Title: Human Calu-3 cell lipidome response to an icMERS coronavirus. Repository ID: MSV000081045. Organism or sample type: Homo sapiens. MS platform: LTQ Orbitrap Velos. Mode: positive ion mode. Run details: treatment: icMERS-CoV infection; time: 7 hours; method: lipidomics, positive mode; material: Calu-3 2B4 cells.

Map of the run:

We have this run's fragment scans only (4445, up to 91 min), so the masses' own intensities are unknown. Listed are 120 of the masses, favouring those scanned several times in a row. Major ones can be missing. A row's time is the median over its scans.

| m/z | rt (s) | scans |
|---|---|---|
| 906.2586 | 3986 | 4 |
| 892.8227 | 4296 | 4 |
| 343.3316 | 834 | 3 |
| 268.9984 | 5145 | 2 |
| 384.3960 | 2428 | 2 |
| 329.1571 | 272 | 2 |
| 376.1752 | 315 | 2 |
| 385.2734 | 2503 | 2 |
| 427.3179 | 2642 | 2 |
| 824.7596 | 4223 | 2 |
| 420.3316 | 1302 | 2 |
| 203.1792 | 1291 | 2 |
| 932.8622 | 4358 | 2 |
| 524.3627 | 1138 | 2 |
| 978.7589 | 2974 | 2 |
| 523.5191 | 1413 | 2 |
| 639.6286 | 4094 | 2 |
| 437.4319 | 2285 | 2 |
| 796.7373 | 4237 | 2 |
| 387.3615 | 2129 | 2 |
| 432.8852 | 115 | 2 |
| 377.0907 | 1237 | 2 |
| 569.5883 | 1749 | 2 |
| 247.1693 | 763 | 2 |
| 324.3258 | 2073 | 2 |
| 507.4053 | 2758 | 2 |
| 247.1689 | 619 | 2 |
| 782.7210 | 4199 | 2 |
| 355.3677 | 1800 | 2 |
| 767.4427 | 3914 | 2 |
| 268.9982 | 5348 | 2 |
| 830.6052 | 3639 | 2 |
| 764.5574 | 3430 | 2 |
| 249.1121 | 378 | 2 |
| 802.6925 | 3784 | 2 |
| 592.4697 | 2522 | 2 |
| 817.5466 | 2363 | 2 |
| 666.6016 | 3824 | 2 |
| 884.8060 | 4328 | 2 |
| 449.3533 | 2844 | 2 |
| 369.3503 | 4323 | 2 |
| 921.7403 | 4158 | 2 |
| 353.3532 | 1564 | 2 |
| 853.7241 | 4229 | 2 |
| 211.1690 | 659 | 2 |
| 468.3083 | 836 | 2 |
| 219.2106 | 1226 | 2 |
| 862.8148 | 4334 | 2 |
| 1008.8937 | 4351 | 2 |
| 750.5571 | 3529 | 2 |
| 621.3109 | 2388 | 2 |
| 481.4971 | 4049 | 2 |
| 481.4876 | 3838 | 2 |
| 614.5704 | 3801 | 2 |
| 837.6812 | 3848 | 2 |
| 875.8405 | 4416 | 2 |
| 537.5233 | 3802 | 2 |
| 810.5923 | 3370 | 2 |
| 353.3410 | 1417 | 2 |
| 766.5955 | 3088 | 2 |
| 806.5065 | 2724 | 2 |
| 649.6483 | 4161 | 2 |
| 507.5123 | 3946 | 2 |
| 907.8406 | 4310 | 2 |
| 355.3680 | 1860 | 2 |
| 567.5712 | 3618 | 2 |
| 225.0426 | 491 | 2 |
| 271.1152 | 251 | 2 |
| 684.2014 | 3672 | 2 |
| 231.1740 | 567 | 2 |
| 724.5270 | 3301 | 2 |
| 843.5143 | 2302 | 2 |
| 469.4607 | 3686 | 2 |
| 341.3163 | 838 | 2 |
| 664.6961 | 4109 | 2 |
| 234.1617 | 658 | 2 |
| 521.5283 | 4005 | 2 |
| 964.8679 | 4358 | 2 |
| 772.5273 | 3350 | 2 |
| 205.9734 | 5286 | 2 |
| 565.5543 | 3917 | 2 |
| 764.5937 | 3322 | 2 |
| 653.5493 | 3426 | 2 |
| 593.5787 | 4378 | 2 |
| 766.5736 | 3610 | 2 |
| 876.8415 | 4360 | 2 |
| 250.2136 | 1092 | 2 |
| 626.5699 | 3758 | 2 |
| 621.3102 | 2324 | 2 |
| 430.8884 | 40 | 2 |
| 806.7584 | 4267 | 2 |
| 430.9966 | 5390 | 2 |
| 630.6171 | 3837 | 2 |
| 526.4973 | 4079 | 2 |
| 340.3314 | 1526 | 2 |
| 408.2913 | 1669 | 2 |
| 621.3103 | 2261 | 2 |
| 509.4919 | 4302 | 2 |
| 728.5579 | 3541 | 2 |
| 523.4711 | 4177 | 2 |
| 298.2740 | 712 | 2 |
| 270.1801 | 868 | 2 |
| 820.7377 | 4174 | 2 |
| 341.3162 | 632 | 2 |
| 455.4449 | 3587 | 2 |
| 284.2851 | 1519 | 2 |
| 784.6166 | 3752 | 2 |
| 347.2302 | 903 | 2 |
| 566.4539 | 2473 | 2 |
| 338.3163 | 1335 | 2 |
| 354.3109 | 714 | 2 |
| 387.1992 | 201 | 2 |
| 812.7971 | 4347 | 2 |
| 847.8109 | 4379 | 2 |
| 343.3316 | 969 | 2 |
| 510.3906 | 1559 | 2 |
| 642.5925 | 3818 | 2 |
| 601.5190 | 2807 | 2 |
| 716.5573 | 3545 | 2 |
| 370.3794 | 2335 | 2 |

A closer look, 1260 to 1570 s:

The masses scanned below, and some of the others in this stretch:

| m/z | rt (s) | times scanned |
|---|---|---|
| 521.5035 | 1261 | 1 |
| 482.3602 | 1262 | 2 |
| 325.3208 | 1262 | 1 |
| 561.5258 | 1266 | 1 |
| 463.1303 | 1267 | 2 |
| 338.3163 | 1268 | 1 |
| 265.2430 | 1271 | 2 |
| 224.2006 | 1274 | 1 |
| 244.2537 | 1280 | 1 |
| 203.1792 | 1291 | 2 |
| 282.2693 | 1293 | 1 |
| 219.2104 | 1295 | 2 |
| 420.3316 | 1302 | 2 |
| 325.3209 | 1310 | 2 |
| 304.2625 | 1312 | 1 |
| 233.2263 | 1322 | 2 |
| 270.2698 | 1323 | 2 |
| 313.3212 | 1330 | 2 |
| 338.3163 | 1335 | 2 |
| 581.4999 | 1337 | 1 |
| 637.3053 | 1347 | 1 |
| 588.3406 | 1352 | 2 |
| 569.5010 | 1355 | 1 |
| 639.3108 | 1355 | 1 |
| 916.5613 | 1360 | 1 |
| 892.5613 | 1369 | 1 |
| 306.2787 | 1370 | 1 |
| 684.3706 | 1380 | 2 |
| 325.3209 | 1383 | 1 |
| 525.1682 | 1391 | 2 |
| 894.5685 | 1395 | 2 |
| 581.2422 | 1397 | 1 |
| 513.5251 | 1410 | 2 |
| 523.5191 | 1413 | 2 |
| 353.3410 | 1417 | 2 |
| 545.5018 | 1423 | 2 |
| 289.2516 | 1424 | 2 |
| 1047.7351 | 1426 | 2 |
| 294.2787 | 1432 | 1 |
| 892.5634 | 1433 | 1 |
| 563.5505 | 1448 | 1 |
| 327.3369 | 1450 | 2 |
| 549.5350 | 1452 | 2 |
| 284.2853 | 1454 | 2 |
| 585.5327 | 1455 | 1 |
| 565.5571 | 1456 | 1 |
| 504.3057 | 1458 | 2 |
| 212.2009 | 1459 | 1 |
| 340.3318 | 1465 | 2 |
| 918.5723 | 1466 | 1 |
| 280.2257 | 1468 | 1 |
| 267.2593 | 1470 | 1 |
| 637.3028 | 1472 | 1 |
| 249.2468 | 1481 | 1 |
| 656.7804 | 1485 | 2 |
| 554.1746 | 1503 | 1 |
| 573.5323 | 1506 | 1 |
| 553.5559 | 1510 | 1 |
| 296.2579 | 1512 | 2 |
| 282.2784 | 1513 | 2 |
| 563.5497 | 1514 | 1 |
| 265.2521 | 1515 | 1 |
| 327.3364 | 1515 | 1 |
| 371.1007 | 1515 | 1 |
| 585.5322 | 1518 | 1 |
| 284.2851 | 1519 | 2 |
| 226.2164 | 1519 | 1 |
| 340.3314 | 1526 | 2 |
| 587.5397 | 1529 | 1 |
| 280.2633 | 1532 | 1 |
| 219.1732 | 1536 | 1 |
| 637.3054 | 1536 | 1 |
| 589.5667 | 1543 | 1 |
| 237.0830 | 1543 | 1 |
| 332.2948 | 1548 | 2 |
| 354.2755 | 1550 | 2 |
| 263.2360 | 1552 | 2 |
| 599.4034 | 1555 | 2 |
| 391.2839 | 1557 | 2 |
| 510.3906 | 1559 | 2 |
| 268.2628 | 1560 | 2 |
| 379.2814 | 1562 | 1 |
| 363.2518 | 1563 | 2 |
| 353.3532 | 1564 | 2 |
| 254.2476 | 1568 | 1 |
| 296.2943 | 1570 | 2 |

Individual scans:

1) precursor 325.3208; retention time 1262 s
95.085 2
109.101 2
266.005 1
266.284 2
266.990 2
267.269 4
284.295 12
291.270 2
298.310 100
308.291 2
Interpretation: Fragments: 298.310 C19H40NO+, 284.295 C18H38NO+. Composition C20H41N2O+; not identified further.

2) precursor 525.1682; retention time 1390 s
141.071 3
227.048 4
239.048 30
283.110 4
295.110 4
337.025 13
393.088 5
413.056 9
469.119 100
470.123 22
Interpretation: Candidate ion formulas, none certain: C27H29N2O7S+, score 0.15. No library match.

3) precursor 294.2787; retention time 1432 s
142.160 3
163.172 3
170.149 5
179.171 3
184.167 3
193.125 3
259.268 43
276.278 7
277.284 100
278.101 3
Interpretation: Tentative composition C19H36NO+. This scan alone may not settle the call. Some main peaks are unassigned, so the spectrum may be mixed.

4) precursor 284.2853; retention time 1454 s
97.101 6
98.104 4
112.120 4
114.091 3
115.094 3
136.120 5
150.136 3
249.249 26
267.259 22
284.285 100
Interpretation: Precursor loses NH3 to 267.259, H2O + NH3 to 249.249. No formula scored well. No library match.

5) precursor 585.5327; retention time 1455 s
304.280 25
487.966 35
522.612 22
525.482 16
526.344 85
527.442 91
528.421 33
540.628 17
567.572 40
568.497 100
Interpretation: Composition C36H70N2NaO2+; not identified further. Another ion of the same compound would help confirm this. Some main peaks are unassigned, so the spectrum may be mixed.

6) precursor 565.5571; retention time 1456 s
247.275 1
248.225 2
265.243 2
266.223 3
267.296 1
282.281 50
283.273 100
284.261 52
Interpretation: Tentative composition C36H71N2O2+. The selected precursor is its M+2 isotope peak.

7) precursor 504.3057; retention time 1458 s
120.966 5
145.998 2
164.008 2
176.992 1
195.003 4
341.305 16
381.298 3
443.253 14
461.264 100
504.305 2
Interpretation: Fragments: 461.264 C21H43NaO7P+, 443.253 C21H41NaO6P+, 341.305 C21H41O3+. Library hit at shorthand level: LPE 18:0 | C23H48NO7P | [M+Na]+. (lysophosphatidylethanolamine)

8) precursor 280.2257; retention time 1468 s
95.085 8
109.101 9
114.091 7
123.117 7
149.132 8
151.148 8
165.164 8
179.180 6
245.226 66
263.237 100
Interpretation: Low-mass fragments fit 165.164 C12H21+, 151.148 C11H19+, 149.132 C11H17+, 109.101 C8H13+, 95.085 C7H11+. No formula scored well. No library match.

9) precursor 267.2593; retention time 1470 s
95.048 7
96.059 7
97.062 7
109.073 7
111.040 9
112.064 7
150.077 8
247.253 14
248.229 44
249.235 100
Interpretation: Precursor loses HF to 247.253. No formula scored well. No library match.

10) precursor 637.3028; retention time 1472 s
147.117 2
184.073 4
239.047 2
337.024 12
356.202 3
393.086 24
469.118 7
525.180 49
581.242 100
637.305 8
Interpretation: Precursor loses C4H8 to 581.242. Candidate ion formulas, none certain: C27H50NaO15+, score 0.18. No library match.

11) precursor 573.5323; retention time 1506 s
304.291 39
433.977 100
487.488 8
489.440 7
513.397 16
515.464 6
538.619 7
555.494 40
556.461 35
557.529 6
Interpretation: Tentative composition C35H70N2NaO2+. Another ion of the same compound would help confirm this. Some main peaks are unassigned, so the spectrum may be mixed.

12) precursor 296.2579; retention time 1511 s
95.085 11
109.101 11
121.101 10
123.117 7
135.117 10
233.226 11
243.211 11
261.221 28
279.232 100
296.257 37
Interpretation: Fragments: 279.232 C18H31O2+, 261.221 C18H29O+, 243.211 C18H27+. Composition C18H34NO2+; not identified further.

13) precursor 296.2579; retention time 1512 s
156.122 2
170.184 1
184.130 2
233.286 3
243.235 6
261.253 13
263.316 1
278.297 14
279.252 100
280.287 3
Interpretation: Composition C18H34NO2+; not identified further. This scan alone may not settle the call. Some main peaks are unassigned, so the spectrum may be mixed.

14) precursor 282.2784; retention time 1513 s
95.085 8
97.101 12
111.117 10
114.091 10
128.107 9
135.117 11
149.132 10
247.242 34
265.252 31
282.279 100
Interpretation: Losses: H3N (ammonia) to 265.252. C18H35NO, seen as [M+H]+: FA 18:1 amide. Compound class: fatty acid amide.

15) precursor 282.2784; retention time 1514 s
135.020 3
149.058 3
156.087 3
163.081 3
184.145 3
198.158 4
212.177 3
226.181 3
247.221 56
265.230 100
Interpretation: Tentative composition C18H36NO+. Some main peaks are unassigned, so the spectrum may be mixed.

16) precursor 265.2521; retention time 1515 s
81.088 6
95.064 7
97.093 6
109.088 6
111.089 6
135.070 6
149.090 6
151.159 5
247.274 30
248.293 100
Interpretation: Composition C18H33O+; not identified further. This scan alone may not settle the call.

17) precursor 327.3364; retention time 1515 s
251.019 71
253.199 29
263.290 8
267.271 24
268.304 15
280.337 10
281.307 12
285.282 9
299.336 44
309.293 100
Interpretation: Composition C20H43N2O+; not identified further. This scan alone may not settle the call.

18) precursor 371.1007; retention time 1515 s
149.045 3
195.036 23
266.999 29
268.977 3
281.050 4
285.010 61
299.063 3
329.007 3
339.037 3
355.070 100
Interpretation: Likely siloxane background ion.

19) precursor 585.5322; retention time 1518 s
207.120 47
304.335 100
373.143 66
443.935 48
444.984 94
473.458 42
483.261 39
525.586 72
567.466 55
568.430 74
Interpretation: Composition C36H70N2NaO2+; not identified further. Another ion of the same compound would help confirm this. Some main peaks are unassigned, so the spectrum may be mixed.

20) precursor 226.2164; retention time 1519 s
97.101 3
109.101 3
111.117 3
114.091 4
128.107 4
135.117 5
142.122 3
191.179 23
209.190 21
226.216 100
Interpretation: Peaks explained: 209.190 C14H25O+, 191.179 C14H23+, 128.107 C7H14NO+, 114.091 C6H12NO+, 111.117 C8H15+, 109.101 C8H13+. Composition C14H28NO+; not identified further. Likely class: Fatty Acyls.

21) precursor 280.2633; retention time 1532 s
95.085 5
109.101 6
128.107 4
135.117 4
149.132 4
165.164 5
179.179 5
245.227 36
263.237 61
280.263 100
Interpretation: Composition C18H34NO+; not identified further.

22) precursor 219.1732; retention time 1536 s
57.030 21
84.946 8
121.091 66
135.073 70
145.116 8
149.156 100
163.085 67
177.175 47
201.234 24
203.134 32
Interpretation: Tentative composition C15H23O+. This scan alone may not settle the call. Some main peaks are unassigned, so the spectrum may be mixed.

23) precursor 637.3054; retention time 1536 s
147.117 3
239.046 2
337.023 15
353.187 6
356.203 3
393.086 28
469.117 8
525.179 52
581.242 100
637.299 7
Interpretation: Candidate ion formulas, none certain: C33H51O8P2+, score 0.14. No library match.

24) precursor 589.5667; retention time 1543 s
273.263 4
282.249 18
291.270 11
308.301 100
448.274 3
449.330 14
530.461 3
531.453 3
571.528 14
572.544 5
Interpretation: Tentative composition C38H73N2O2+. Some main peaks are unassigned, so the spectrum may be mixed.

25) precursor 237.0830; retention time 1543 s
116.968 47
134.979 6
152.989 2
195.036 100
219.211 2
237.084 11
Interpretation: Likely inorganic or metal-containing ion.

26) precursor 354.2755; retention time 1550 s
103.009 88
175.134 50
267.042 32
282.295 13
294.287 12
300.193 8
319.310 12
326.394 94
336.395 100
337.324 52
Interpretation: Composition C22H37NNaO+; not identified further. Another ion of the same compound would help confirm this.

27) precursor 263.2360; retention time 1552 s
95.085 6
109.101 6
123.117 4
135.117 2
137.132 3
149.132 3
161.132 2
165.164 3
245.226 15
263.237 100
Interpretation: Assigned product ions: 245.226 C18H29+, 109.101 C8H13+, 95.085 C7H11+. Composition C18H31O+; not identified further. Likely class: Fatty Acyls.

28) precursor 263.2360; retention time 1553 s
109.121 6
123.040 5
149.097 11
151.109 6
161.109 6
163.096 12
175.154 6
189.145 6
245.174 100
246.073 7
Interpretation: Composition C18H31O+; not identified further. This scan alone may not settle the call. Some main peaks are unassigned, so the spectrum may be mixed.

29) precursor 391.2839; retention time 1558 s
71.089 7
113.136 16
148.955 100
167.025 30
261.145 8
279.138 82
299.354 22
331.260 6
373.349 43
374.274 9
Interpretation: Tentative composition C24H39O4+. Some main peaks are unassigned, so the spectrum may be mixed.

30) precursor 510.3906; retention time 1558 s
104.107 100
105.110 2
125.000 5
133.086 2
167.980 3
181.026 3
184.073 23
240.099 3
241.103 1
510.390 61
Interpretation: C26H56NO6P, seen as [M+H]+: LPC O-18:0. The spectrum gives chain length, not branching or attachment site. Belongs to ether lysophosphatidylcholine.

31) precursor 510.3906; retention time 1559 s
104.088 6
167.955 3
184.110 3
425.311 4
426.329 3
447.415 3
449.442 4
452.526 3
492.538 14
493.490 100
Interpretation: Tentative composition C26H57NO6P+.

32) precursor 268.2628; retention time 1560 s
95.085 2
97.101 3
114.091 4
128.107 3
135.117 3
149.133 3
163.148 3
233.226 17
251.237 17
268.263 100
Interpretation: Assigned product ions: 251.237 C17H31O+, 233.226 C17H29+. Composition C17H34NO+; not identified further. Likely class: Fatty Acyls.

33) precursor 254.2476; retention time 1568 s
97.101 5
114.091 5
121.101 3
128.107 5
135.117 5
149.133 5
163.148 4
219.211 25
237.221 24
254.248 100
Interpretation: Peaks explained: 237.221 C16H29O+, 219.211 C16H27+, 114.091 C6H12NO+. Likely formula C16H31NO ([M+H]+, ion C16H32NO+). Likely class: Fatty Acyls.

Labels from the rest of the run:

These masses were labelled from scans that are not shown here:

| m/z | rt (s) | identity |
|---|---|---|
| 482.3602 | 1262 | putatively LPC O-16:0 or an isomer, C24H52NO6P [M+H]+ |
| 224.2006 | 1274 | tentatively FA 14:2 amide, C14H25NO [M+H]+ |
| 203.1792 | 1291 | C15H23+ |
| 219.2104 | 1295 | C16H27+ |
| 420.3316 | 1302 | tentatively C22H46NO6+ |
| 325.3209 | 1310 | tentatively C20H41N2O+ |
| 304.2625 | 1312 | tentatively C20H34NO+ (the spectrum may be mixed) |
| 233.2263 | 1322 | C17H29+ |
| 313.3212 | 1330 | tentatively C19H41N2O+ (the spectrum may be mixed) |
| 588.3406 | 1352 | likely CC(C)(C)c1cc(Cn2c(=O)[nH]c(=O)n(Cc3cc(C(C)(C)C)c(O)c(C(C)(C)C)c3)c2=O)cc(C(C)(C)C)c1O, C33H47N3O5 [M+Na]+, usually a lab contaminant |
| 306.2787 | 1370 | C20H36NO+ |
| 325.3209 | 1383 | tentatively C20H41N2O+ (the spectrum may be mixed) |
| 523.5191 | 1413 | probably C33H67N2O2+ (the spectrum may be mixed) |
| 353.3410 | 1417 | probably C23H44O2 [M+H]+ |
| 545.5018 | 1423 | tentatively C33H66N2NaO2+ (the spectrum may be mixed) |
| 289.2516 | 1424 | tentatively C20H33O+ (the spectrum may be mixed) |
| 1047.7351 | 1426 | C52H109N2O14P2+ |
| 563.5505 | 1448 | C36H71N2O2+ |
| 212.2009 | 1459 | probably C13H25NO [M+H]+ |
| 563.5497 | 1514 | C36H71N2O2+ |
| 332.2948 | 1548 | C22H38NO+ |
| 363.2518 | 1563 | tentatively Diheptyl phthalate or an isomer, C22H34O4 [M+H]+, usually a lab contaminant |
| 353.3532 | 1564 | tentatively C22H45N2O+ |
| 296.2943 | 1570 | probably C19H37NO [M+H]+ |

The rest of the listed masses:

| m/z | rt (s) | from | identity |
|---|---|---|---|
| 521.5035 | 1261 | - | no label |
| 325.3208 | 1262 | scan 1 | C20H41N2O+ |
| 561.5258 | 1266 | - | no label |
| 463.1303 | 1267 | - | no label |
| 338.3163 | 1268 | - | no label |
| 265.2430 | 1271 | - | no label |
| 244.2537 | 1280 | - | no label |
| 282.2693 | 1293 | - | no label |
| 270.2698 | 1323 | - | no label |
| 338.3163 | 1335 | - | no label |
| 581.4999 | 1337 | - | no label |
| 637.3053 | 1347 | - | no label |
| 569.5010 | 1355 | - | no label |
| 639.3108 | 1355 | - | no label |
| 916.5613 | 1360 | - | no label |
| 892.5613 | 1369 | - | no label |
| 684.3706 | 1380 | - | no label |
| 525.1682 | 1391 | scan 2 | no label |
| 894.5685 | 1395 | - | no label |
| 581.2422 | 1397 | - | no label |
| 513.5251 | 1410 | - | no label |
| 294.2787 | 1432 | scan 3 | tentatively C19H36NO+ (the spectrum may be mixed) |
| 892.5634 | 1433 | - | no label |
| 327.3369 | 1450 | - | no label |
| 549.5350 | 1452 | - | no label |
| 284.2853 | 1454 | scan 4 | no label |
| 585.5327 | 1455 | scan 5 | probably C36H70N2NaO2+ (the spectrum may be mixed) |
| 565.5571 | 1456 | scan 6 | perhaps an isotope peak of C36H71N2O2+ |
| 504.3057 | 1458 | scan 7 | putatively LPE 18:0, C23H48NO7P [M+Na]+ |
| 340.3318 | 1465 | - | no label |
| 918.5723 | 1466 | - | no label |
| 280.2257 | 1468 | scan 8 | no label |
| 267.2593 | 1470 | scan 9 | no label |
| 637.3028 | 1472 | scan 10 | no label |
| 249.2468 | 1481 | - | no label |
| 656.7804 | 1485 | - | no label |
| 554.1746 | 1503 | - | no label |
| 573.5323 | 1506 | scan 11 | tentatively C35H70N2NaO2+ (the spectrum may be mixed) |
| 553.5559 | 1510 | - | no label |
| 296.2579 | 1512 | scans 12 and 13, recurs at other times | C18H34NO2+ (perhaps background, or a peak's tail) |
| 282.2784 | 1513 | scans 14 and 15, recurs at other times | putatively FA 18:1 amide, C18H35NO [M+H]+, usually a lab contaminant (perhaps background, or a peak's tail) |
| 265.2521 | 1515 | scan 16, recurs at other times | probably C18H33O+ (perhaps background, or a peak's tail) |
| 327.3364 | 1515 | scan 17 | probably C20H43N2O+ |
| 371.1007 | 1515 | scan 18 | probably a siloxane background ion |
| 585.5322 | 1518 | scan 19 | probably C36H70N2NaO2+ (the spectrum may be mixed) |
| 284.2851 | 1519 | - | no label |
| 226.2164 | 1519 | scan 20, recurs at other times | C14H28NO+ (perhaps background, or a peak's tail) |
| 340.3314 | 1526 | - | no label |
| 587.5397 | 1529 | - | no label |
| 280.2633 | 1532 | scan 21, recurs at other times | C18H34NO+ (perhaps background, or a peak's tail) |
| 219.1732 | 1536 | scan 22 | tentatively C15H23O+ (the spectrum may be mixed) |
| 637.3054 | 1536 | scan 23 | no label |
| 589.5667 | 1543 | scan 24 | tentatively C38H73N2O2+ (the spectrum may be mixed) |
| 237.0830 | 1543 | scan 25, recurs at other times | probably an inorganic or metal-containing ion (perhaps background, or a peak's tail) |
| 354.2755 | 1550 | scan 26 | probably C22H37NNaO+ |
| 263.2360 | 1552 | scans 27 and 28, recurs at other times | C18H31O+ (perhaps background, or a peak's tail) |
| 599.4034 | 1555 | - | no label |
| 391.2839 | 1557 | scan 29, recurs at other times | tentatively C24H39O4+ (the spectrum may be mixed) (perhaps background, or a peak's tail) |
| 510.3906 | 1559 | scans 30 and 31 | putatively LPC O-18:0, C26H56NO6P [M+H]+ |
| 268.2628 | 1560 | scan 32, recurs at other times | C17H34NO+ (perhaps background, or a peak's tail) |
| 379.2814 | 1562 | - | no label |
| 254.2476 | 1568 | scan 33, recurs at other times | probably C16H31NO [M+H]+ (perhaps background, or a peak's tail) |